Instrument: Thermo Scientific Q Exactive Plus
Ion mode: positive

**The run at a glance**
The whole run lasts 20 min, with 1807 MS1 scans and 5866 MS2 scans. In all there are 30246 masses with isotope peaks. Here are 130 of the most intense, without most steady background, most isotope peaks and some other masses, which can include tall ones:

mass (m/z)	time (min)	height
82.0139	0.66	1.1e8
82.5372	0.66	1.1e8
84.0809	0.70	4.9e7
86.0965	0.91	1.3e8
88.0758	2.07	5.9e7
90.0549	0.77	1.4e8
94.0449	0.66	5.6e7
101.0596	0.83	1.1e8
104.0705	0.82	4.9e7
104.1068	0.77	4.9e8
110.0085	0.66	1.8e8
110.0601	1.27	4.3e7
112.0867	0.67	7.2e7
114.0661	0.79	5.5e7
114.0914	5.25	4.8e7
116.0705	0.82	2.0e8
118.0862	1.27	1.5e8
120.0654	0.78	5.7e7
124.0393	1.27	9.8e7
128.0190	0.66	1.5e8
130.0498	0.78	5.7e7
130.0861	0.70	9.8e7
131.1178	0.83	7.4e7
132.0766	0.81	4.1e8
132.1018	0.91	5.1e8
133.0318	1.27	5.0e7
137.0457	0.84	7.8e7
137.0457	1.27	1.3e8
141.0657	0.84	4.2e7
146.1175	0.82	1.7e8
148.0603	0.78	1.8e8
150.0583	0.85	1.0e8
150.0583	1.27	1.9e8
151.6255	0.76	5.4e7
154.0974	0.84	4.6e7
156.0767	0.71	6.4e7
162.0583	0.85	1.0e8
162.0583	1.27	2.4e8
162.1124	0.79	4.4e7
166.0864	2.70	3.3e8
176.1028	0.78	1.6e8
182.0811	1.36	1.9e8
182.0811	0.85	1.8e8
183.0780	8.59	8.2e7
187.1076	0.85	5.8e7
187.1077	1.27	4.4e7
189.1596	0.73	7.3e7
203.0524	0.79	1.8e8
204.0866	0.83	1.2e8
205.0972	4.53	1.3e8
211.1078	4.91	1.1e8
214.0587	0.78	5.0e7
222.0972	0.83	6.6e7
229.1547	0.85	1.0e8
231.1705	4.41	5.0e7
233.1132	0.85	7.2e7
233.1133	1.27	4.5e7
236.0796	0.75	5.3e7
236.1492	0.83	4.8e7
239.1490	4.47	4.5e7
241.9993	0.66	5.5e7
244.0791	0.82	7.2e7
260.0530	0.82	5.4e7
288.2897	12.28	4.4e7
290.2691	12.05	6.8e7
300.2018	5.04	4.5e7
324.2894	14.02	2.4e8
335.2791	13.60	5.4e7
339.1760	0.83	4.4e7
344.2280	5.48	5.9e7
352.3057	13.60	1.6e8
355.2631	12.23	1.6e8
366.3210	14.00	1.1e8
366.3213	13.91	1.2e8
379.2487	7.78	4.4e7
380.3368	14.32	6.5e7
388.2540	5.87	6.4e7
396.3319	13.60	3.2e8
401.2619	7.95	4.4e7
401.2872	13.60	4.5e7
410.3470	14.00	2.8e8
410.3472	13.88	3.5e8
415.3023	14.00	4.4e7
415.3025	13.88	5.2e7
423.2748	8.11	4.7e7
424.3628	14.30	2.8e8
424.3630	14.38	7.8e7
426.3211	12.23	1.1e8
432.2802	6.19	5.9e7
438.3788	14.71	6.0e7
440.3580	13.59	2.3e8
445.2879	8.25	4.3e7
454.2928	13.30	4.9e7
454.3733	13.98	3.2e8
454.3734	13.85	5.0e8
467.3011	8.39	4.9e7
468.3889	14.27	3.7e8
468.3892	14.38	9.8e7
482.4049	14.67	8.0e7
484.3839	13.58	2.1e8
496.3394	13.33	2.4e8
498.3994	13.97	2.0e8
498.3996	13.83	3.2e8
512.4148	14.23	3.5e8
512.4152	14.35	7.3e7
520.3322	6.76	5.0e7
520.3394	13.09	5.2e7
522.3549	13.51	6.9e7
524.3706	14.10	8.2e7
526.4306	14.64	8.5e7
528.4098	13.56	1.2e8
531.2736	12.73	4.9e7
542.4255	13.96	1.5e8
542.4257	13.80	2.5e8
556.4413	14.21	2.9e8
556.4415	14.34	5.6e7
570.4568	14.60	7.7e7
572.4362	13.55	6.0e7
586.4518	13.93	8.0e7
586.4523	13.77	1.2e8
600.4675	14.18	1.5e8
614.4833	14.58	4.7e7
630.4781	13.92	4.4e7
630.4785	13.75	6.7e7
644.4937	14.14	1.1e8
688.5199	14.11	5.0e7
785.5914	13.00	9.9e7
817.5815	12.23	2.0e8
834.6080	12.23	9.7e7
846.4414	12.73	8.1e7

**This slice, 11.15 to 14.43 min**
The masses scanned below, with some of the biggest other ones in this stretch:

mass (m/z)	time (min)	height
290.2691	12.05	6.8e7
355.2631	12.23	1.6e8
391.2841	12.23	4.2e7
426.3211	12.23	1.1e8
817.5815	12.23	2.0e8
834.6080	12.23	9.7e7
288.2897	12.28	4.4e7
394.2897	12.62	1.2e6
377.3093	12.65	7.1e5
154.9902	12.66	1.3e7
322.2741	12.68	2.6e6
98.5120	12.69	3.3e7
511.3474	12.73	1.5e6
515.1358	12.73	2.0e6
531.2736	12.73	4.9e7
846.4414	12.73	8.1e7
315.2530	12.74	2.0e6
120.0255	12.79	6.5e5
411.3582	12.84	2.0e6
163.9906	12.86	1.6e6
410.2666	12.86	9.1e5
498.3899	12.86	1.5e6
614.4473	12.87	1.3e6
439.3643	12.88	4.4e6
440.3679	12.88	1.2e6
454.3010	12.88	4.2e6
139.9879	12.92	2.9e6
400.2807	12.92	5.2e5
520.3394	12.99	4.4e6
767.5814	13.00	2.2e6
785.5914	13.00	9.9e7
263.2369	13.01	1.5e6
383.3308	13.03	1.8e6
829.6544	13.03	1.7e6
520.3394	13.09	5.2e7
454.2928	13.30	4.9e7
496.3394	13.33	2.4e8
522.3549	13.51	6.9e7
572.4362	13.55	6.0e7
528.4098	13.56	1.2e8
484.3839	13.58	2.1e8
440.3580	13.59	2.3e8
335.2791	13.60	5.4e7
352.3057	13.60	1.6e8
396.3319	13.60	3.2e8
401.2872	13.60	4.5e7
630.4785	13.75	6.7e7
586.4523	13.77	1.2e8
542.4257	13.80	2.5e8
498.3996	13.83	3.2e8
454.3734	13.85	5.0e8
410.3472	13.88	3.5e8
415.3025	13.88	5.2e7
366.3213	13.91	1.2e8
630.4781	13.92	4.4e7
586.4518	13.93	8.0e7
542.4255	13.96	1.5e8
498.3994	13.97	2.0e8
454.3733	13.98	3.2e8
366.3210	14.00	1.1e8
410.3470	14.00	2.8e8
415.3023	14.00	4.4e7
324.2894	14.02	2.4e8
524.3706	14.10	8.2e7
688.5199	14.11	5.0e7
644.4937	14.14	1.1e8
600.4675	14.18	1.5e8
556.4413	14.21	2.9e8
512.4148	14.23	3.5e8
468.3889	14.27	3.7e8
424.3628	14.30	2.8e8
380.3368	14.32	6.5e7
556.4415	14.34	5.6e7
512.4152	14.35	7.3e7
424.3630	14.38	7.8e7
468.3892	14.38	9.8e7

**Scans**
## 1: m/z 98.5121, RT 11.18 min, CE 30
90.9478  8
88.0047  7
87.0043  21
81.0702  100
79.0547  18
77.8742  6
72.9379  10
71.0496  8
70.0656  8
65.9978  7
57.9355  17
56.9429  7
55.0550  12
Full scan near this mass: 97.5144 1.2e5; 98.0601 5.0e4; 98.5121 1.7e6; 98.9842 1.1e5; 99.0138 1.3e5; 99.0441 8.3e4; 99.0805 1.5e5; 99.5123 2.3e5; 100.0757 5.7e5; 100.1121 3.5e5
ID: No confident formula. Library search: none.

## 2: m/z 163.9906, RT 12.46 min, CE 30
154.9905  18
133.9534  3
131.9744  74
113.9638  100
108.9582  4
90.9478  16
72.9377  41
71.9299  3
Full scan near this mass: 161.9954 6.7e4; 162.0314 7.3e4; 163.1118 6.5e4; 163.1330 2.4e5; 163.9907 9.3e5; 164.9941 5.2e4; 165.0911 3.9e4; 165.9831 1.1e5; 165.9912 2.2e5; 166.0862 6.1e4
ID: Reads as inorganic or metal-containing ion.

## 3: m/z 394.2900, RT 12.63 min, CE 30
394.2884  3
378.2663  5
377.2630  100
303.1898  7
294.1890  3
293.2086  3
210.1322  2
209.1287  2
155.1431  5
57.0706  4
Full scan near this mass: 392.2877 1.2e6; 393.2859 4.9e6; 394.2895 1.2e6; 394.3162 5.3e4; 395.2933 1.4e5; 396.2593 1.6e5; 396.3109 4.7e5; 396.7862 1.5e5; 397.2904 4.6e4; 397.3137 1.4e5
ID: The ion is C21H37N4O3+. The selected precursor is its M+1 isotope peak.

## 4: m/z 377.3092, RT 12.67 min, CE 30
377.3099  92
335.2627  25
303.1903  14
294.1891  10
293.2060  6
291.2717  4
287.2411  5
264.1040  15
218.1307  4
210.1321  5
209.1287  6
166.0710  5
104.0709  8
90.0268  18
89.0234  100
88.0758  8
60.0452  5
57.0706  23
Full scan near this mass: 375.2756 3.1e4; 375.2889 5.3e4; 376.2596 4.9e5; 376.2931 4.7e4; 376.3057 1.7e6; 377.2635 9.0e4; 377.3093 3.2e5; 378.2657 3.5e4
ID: Mass differences fit C3H6 to 335.2627. Fragments with one fitting formula: 104.0709 C4H10NO2+, 89.0234 C3H5O3+, 88.0758 C4H10NO+. Formula candidates: C21H45O3S+ 0.09. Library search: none.

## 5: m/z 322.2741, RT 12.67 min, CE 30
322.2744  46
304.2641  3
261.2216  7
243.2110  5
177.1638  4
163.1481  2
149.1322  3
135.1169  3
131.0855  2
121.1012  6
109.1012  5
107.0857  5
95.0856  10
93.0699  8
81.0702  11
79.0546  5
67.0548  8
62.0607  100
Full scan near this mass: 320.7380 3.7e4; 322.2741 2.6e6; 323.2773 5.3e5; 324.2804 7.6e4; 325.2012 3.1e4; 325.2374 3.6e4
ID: A weak lead: NAE 18:3, C20H35NO2, [M+H]+.
Annotated peaks: 322.2744 C20H36NO2+ (precursor) | 261.2216 C18H29O+ loss of C2H7NO | 243.2110 C18H27+ | 121.1012 C9H13+ | 109.1012 C8H13+ | 107.0857 C8H11+ | 95.0856 C7H11+ | 93.0699 C7H9+ | 81.0702 C6H9+ | 79.0546 C6H7+ | 67.0548 C5H7+ | 62.0607 C2H8NO+

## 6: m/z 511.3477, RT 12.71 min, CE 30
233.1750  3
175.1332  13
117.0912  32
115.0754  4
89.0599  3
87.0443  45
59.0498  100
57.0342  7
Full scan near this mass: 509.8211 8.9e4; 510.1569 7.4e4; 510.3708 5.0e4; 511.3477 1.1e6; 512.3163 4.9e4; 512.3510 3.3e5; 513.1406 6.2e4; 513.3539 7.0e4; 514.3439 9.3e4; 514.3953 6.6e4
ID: Ion C25H51O10+, likely [M+H]+ of C25H50O10; structure open.
Annotated peaks: 175.1332 C9H19O3+ | 117.0912 C6H13O2+ | 115.0754 C6H11O2+ | 87.0443 C4H7O2+ | 59.0498 C3H7O+ | 57.0342 C3H5O+

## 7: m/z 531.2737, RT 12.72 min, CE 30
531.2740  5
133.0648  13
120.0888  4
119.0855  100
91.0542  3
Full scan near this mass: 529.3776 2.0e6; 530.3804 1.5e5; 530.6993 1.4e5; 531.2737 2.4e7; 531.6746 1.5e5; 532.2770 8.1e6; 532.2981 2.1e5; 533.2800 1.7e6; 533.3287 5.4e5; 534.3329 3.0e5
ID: Formula candidates: C33H39O6+ 0.66; C25H43N2O8S+ 0.30. If C33H39O6+: peaks explained: 133.0648 C9H9O+, 119.0855 C9H11+. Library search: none.

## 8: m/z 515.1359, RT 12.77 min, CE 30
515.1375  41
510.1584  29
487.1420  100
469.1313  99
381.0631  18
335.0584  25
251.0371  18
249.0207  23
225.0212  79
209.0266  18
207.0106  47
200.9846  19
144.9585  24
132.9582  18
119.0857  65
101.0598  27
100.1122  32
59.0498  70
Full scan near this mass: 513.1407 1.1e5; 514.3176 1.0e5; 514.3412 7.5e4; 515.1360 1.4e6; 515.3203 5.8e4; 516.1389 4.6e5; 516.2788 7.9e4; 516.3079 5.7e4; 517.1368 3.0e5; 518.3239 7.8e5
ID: Mass differences fit CO to 487.1420, CH2O2 to 469.1313. Fragments with one fitting formula: 119.0857 C9H11+, 101.0598 C5H9O2+, 100.1122 C6H14N+. Formula candidates: C18H31N2O11S2+ 0.25. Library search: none.

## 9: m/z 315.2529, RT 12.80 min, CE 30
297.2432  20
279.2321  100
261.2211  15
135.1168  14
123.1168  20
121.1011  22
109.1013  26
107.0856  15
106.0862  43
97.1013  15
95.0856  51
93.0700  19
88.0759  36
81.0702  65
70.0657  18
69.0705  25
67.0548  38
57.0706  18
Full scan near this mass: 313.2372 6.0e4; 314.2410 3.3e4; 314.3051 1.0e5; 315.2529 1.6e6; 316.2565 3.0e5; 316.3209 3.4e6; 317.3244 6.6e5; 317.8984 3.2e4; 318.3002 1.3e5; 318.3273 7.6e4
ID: Mass differences fit H2O to 297.2432, 2 H2O to 279.2321, 3 H2O to 261.2211. Fragments with one fitting formula: 123.1168 C9H15+, 109.1013 C8H13+, 107.0856 C8H11+, 106.0862 C4H12NO2+, 97.1013 C7H13+, 95.0856 C7H11+, 93.0700 C7H9+, 88.0759 C4H10NO+, 81.0702 C6H9+, 70.0657 C4H8N+, 69.0705 C5H9+, 67.0548 C5H7+. Commonly read as 70.0657 (proline immonium), though other structures fit. No confident formula. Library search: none.

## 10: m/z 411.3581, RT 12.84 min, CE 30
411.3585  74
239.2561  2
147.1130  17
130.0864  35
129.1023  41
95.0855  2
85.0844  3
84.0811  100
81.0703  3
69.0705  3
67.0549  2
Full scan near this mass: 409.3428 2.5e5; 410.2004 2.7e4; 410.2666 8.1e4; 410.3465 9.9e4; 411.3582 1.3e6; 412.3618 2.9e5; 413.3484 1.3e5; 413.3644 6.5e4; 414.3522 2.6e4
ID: Ion C24H47N2O3+, likely [M+H]+ of C24H46N2O3; structure open. Likely class: Carboxylic acids and derivatives.
Annotated peaks: 411.3585 C24H47N2O3+ (precursor) | 147.1130 C6H15N2O2+ | 130.0864 C6H12NO2+ | 129.1023 C6H13N2O+ | 84.0811 C5H10N+

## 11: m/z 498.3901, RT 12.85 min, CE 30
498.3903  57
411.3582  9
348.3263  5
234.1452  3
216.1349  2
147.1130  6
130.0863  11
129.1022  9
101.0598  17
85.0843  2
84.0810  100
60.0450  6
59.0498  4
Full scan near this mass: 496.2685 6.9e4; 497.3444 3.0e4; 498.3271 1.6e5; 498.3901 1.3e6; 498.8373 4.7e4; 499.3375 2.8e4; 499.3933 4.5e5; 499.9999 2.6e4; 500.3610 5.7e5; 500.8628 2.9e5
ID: Ion C27H52N3O5+, likely [M+H]+ of C27H51N3O5; structure open.
Annotated peaks: 498.3903 C27H52N3O5+ (precursor) | 411.3582 C24H47N2O3+ loss of C3H5NO2 | 348.3263 C23H42NO+ | 147.1130 C6H15N2O2+ | 130.0863 C6H12NO2+ | 129.1022 C6H13N2O+ | 101.0598 C5H9O2+ | 84.0810 C5H10N+ | 60.0450 C2H6NO+ | 59.0498 C3H7O+

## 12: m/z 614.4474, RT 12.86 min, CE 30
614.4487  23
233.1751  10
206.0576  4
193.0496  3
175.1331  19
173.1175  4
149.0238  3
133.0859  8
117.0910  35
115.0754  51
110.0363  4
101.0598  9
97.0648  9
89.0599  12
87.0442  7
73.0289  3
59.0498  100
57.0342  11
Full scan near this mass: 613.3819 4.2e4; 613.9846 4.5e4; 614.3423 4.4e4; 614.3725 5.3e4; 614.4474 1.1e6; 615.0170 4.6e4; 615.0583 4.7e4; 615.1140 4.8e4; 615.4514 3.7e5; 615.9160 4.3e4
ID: Ion C30H64NO11+, likely [M+NH4]+ of C30H60O11; structure open. Likely class: Organooxygen compounds.
Structure candidates for C30H60O11 [M+NH4]+, most likely first: CC(O)COC(C)COC(C)COC(C)COC(C)COC(C)COC(C)COC(C)COC(C)COCC1CO1 (in silico) (16%) | CC(CO)OCC(C)OCC(C)OCC(C)OCC(C)OCC(C)OCC(C)OCC(C)OCC(C)OCC1CO1 (in silico) (6%) | not listed (78%)
Annotated peaks: 614.4487 C30H64NO11+ (precursor) | 233.1751 C12H25O4+ | 175.1331 C9H19O3+ | 117.0910 C6H13O2+ | 115.0754 C6H11O2+ | 101.0598 C5H9O2+ | 97.0648 C6H9O+ | 89.0599 C4H9O2+ | 87.0442 C4H7O2+ | 59.0498 C3H7O+ | 57.0342 C3H5O+

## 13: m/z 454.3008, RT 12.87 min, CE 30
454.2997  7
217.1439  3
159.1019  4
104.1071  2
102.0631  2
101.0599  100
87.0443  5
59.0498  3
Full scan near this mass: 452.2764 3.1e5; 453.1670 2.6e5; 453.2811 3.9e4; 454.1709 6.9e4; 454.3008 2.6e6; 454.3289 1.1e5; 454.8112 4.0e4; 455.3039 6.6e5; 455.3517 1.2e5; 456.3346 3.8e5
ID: Formula only (level 4): C21H40O9, [M+NH4]+.
Annotated peaks: 454.2997 C21H44NO9+ (precursor) | 101.0599 C5H9O2+ | 87.0443 C4H7O2+

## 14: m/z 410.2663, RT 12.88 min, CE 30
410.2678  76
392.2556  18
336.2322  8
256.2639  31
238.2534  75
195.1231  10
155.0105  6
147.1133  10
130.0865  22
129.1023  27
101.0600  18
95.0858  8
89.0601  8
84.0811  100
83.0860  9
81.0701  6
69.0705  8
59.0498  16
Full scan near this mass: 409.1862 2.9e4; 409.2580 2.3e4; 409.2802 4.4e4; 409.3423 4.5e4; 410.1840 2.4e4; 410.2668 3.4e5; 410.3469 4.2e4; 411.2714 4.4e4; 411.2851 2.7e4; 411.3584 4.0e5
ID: Likely the lipid LPE O-14:1 (C19H40NO6P, [M+H]+).
Annotated peaks: 410.2678 C19H41NO6P+ (precursor) | 392.2556 C19H39NO5P+ loss of H2O | 256.2639 C16H34NO+ | 238.2534 C16H32N+ | 155.0105 C3H8O5P+ | 130.0865 C6H12NO2+ | 101.0600 C5H9O2+ | 95.0858 C7H11+ | 89.0601 C4H9O2+ | 84.0811 C5H10N+ | 83.0860 C6H11+ | 81.0701 C6H9+ | 69.0705 C5H9+ | 59.0498 C3H7O+

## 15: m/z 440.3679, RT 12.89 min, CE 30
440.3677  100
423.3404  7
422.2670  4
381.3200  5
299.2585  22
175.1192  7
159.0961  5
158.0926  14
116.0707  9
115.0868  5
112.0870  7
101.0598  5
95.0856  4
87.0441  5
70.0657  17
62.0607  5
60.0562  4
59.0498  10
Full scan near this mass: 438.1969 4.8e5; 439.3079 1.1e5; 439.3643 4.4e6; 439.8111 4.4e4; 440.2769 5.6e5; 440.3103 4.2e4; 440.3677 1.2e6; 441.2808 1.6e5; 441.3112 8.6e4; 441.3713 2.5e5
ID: A weak lead: FA 18:1 amide of arginine, C24H46N4O3, [M+H]+. The selected precursor is its M+1 isotope peak.

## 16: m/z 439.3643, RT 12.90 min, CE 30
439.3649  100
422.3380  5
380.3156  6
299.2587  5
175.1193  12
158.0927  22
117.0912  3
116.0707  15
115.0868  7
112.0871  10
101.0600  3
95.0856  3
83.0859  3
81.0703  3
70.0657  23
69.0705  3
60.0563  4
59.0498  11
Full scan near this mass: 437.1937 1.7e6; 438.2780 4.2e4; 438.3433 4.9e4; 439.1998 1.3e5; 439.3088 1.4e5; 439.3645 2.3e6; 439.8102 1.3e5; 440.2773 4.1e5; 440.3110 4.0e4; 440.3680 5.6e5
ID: A weak lead: FA 18:1 amide of arginine, C24H46N4O3, [M+H]+.
Annotated peaks: 439.3649 C24H47N4O3+ (precursor) | 422.3380 C24H44N3O3+ loss of NH3 | 380.3156 C23H42NO3+ loss of CH5N3 | 299.2587 C18H35O3+ | 175.1193 C6H15N4O2+ | 158.0927 C6H12N3O2+ | 117.0912 C6H13O2+ | 116.0707 C5H10NO2+ | 115.0868 C5H11N2O+ | 112.0871 C5H10N3+ | 101.0600 C5H9O2+ | 95.0856 C7H11+ | 83.0859 C6H11+ | 81.0703 C6H9+ | 70.0657 C4H8N+ | 69.0705 C5H9+ | 59.0498 C3H7O+

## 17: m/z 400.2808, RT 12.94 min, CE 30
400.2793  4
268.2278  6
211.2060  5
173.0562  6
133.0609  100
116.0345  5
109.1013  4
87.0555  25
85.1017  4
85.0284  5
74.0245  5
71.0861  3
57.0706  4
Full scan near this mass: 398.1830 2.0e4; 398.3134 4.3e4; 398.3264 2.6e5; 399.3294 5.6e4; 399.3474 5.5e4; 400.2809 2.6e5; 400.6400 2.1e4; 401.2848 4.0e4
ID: [M+H]+ of C20H37N3O5; a weak lead is CCCCCCCCCCCCCC(=O)NCC(=O)NC(CC(N)=O)C(=O)O or something close to it. Likely class: Carboxylic acids and derivatives.
Annotated peaks: 400.2793 C20H38N3O5+ (precursor) | 268.2278 C16H30NO2+ | 211.2060 C14H27O+ | 173.0562 C6H9N2O4+ | 133.0609 C4H9N2O3+ | 116.0345 C4H6NO3+ | 87.0555 C3H7N2O+ | 85.0284 C4H5O2+ | 74.0245 C2H4NO2+ | 57.0706 C4H9+

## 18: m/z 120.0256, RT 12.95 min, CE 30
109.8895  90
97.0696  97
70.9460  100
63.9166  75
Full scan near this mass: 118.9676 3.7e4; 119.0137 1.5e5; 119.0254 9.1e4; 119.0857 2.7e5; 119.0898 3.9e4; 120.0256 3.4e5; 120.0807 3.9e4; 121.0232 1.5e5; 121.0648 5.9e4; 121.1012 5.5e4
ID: Reads as inorganic or metal-containing ion.

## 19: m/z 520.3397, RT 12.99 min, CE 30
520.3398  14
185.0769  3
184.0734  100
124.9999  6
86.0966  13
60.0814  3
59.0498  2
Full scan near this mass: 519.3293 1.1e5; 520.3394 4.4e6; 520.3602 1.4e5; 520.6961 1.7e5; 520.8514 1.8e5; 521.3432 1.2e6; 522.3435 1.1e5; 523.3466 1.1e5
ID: Likely the lipid LPC 18:2 (C26H50NO7P, [M+H]+).
Annotated peaks: 520.3398 C26H51NO7P+ (precursor) | 184.0734 C5H15NO4P+ | 124.9999 C2H6O4P+ | 86.0966 C5H12N+

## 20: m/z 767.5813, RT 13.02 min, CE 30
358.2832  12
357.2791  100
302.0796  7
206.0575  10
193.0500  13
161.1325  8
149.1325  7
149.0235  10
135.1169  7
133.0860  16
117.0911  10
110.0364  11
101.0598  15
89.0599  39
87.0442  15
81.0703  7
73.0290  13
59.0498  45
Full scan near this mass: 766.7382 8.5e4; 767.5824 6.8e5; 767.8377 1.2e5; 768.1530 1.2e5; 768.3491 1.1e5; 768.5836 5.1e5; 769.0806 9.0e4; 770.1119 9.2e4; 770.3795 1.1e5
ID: [M+H]+ of C48H78O7; a weak lead is CC(CCC(=O)OC1CCC2(C)C(C1)CC(O)C1C2CCC2(C)C(C(C)CCC(=O)O)CCC12)C1CCC2C3C(O)CC4CC(O)CCC4(C)C3CCC12C or something close to it. Likely class: Steroids and steroid derivatives.
Annotated peaks: 357.2791 C24H37O2+ | 206.0575 C11H10O4+• | 193.0500 C10H9O4+ | 161.1325 C12H17+ | 149.1325 C11H17+ | 149.0235 C8H5O3+ | 135.1169 C10H15+ | 117.0911 C6H13O2+ | 110.0364 C6H6O2+• | 101.0598 C5H9O2+ | 87.0442 C4H7O2+ | 81.0703 C6H9+ | 73.0290 C3H5O2+ | 59.0498 C3H7O+

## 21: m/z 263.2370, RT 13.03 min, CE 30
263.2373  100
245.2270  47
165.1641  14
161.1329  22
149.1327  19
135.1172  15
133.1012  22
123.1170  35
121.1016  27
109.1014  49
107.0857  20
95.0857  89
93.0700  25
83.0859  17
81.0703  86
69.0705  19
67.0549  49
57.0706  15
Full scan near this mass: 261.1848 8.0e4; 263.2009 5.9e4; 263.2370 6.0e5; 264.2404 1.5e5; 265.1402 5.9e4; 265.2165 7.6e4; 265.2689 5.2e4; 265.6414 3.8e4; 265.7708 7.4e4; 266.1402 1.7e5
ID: The ion is C18H31O+. Likely class: Fatty Acyls.
Annotated peaks: 263.2373 C18H31O+ (precursor) | 245.2270 C18H29+ loss of H2O | 165.1641 C12H21+ loss of C6H10O | 161.1329 C12H17+ | 149.1327 C11H17+ | 135.1172 C10H15+ | 123.1170 C9H15+ | 121.1016 C9H13+ | 109.1014 C8H13+ | 107.0857 C8H11+ | 95.0857 C7H11+ | 93.0700 C7H9+ | 83.0859 C6H11+ | 81.0703 C6H9+ | 69.0705 C5H9+ | 67.0549 C5H7+ | 57.0706 C4H9+

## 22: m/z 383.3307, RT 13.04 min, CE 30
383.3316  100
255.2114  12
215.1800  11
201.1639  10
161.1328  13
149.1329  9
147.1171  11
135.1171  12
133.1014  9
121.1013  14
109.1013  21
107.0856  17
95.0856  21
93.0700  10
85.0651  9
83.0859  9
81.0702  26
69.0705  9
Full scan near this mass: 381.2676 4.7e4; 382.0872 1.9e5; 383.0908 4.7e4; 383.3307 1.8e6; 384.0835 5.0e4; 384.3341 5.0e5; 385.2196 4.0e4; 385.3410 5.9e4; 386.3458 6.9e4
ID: The ion is C27H43O+.
Annotated peaks: 383.3316 C27H43O+ (precursor) | 255.2114 C19H27+ | 215.1800 C16H23+ | 201.1639 C15H21+ | 161.1328 C12H17+ | 149.1329 C11H17+ | 147.1171 C11H15+ | 135.1171 C10H15+ | 121.1013 C9H13+ | 109.1013 C8H13+ | 107.0856 C8H11+ | 95.0856 C7H11+ | 93.0700 C7H9+ | 85.0651 C5H9O+ | 83.0859 C6H11+ | 81.0702 C6H9+ | 69.0705 C5H9+

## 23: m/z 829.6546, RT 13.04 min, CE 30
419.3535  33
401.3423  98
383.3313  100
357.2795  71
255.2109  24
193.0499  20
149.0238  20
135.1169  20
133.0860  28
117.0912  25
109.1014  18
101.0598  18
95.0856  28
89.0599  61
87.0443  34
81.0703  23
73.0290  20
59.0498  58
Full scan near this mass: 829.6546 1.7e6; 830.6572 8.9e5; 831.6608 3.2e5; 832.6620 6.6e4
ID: Fragments with one fitting formula: 135.1169 C10H15+, 117.0912 C6H13O2+, 109.1014 C8H13+, 101.0598 C5H9O2+, 95.0856 C7H11+, 89.0599 C4H9O2+, 87.0443 C4H7O2+, 81.0703 C6H9+, 73.0290 C3H5O2+. Commonly read as 89.0599 (polyethylene glycol unit), though other structures fit. No confident formula. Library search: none.

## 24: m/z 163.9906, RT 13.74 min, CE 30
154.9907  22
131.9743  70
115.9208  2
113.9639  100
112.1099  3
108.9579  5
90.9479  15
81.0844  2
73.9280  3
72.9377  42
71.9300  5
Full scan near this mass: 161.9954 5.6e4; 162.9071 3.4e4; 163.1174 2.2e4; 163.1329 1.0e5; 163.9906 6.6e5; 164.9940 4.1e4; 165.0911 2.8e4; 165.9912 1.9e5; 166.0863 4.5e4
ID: Reads as inorganic or metal-containing ion.

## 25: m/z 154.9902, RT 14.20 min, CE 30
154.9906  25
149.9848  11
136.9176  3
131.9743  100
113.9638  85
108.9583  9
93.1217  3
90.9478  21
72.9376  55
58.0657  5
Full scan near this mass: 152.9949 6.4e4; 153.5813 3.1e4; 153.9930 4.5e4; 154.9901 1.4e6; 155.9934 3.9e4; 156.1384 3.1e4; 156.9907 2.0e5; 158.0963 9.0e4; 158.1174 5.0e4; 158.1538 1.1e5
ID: Reads as inorganic or metal-containing ion.

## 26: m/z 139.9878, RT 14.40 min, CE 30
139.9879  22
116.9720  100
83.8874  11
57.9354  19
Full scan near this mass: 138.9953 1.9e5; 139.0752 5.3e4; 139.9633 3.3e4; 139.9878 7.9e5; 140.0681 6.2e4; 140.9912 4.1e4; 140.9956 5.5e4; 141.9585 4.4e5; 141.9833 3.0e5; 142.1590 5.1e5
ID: Reads as inorganic or metal-containing ion. This scan alone may not settle the call.

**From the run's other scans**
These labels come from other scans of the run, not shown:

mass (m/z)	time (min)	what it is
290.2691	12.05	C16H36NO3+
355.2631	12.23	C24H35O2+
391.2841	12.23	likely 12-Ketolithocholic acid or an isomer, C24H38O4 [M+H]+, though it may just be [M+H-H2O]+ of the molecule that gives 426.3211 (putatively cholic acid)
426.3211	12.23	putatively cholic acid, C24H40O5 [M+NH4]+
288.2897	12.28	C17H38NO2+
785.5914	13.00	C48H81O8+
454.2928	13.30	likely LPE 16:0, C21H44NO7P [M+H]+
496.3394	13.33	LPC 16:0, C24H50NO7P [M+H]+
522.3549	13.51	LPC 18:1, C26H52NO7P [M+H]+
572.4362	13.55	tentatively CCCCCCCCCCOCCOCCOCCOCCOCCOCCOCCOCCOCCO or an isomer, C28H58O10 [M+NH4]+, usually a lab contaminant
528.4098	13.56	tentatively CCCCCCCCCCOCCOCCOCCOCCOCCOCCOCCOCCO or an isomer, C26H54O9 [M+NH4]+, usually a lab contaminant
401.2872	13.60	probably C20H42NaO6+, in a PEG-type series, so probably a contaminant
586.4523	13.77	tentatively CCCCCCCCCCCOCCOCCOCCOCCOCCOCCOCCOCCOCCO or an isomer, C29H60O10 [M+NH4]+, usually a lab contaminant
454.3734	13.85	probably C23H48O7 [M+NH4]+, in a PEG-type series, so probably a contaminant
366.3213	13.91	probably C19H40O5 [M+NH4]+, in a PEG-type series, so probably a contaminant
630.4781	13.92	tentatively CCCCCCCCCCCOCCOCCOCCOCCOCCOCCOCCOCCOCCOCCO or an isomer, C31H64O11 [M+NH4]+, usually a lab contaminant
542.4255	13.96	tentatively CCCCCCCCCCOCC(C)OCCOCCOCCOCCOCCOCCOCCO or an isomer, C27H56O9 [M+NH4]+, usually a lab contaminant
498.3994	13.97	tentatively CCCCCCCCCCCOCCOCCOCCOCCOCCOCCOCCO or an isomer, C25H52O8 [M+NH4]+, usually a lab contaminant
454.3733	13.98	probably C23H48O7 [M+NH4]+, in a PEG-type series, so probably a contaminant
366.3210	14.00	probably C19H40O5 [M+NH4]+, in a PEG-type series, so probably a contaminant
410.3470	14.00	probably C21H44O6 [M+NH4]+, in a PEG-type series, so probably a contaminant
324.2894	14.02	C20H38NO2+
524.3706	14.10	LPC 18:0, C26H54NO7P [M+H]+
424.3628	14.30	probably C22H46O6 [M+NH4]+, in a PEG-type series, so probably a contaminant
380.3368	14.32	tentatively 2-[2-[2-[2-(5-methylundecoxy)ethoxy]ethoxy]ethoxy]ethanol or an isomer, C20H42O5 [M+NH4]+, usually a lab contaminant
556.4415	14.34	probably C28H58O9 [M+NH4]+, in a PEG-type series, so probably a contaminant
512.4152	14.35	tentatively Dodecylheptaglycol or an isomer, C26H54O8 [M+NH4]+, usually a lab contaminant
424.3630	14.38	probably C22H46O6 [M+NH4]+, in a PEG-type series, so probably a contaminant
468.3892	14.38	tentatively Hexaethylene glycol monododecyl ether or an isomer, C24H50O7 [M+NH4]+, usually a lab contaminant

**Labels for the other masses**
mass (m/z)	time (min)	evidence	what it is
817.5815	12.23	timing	probably [2M+H]+ of the molecule that gives 426.3211 (putatively cholic acid)
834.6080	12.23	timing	probably [2M+NH4]+ of the molecule that gives 426.3211 (putatively cholic acid)
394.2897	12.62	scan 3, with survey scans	probably an isotope peak of 391.2843
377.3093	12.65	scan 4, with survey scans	probably an isotope peak of 376.3057
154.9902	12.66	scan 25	probably an inorganic or metal-containing ion
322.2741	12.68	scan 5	tentatively NAE 18:3, C20H35NO2 [M+H]+
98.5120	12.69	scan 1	unlabelled
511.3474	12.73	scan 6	probably C25H50O10 [M+H]+
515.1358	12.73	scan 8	unlabelled
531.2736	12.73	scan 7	unlabelled
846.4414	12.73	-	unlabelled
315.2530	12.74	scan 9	unlabelled
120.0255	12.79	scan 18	probably an inorganic or metal-containing ion
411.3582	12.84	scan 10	probably C24H46N2O3 [M+H]+
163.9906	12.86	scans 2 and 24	probably an inorganic or metal-containing ion
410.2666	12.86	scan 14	likely LPE O-14:1, C19H40NO6P [M+H]+
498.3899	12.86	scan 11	probably C27H51N3O5 [M+H]+
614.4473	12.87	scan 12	probably C30H60O11 [M+NH4]+
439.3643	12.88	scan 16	tentatively FA 18:1 amide of arginine, C24H46N4O3 [M+H]+
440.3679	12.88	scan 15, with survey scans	probably an isotope peak of 439.3643
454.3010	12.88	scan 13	probably C21H40O9 [M+NH4]+
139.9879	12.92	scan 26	probably an inorganic or metal-containing ion
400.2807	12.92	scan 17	tentatively CCCCCCCCCCCCCC(=O)NCC(=O)NC(CC(N)=O)C(=O)O or an isomer, C20H37N3O5 [M+H]+
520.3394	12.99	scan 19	likely LPC 18:2, C26H50NO7P [M+H]+
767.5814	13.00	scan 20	tentatively CC(CCC(=O)OC1CCC2(C)C(C1)CC(O)C1C2CCC2(C)C(C(C)CCC(=O)O)CCC12)C1CCC2C3C(O)CC4CC(O)CCC4(C)C3CCC12C or an isomer, C48H78O7 [M+H]+
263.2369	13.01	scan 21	C18H31O+
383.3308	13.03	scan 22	C27H43O+
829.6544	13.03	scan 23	unlabelled
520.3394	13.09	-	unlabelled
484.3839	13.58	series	likely an ethoxylated polymer, one of a series with steps of C2H4O
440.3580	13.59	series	likely an ethoxylated polymer, one of a series with steps of C2H4O
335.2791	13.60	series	likely an ethoxylated polymer, one of a series with steps of C2H4O
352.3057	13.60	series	likely an ethoxylated polymer, one of a series with steps of C2H4O
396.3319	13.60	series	likely an ethoxylated polymer, one of a series with steps of C2H4O
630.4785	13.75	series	likely an ethoxylated polymer, one of a series with steps of C2H4O
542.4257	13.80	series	likely an ethoxylated polymer, one of a series with steps of C2H4O
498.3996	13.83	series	likely an ethoxylated polymer, one of a series with steps of C2H4O
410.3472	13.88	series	likely an ethoxylated polymer, one of a series with steps of C2H4O
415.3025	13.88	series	likely an ethoxylated polymer, one of a series with steps of C2H4O
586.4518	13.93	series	likely an ethoxylated polymer, one of a series with steps of C2H4O
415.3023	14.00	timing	probably [M+Na]+ of the molecule that gives 410.3470 (C21H44O6), in a PEG-type series, so probably a contaminant
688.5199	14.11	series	likely an ethoxylated polymer, one of a series with steps of C2H4O
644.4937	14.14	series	likely an ethoxylated polymer, one of a series with steps of C2H4O
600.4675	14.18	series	likely an ethoxylated polymer, one of a series with steps of C2H4O
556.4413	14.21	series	likely an ethoxylated polymer, one of a series with steps of C2H4O
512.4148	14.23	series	likely an ethoxylated polymer, one of a series with steps of C2H4O
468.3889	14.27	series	likely an ethoxylated polymer, one of a series with steps of C2H4O

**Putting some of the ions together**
- At 12.23 min, 3 masses probably come from one molecule, putatively cholic acid (C24H40O5): 426.3211 [M+NH4]+, 817.5815 [2M+H]+ and 834.6080 [2M+NH4]+.
- At 14.00 min, 2 masses probably come from one molecule, C21H44O6, in a PEG-type series, so probably a contaminant: 410.3470 [M+NH4]+ and 415.3023 [M+Na]+.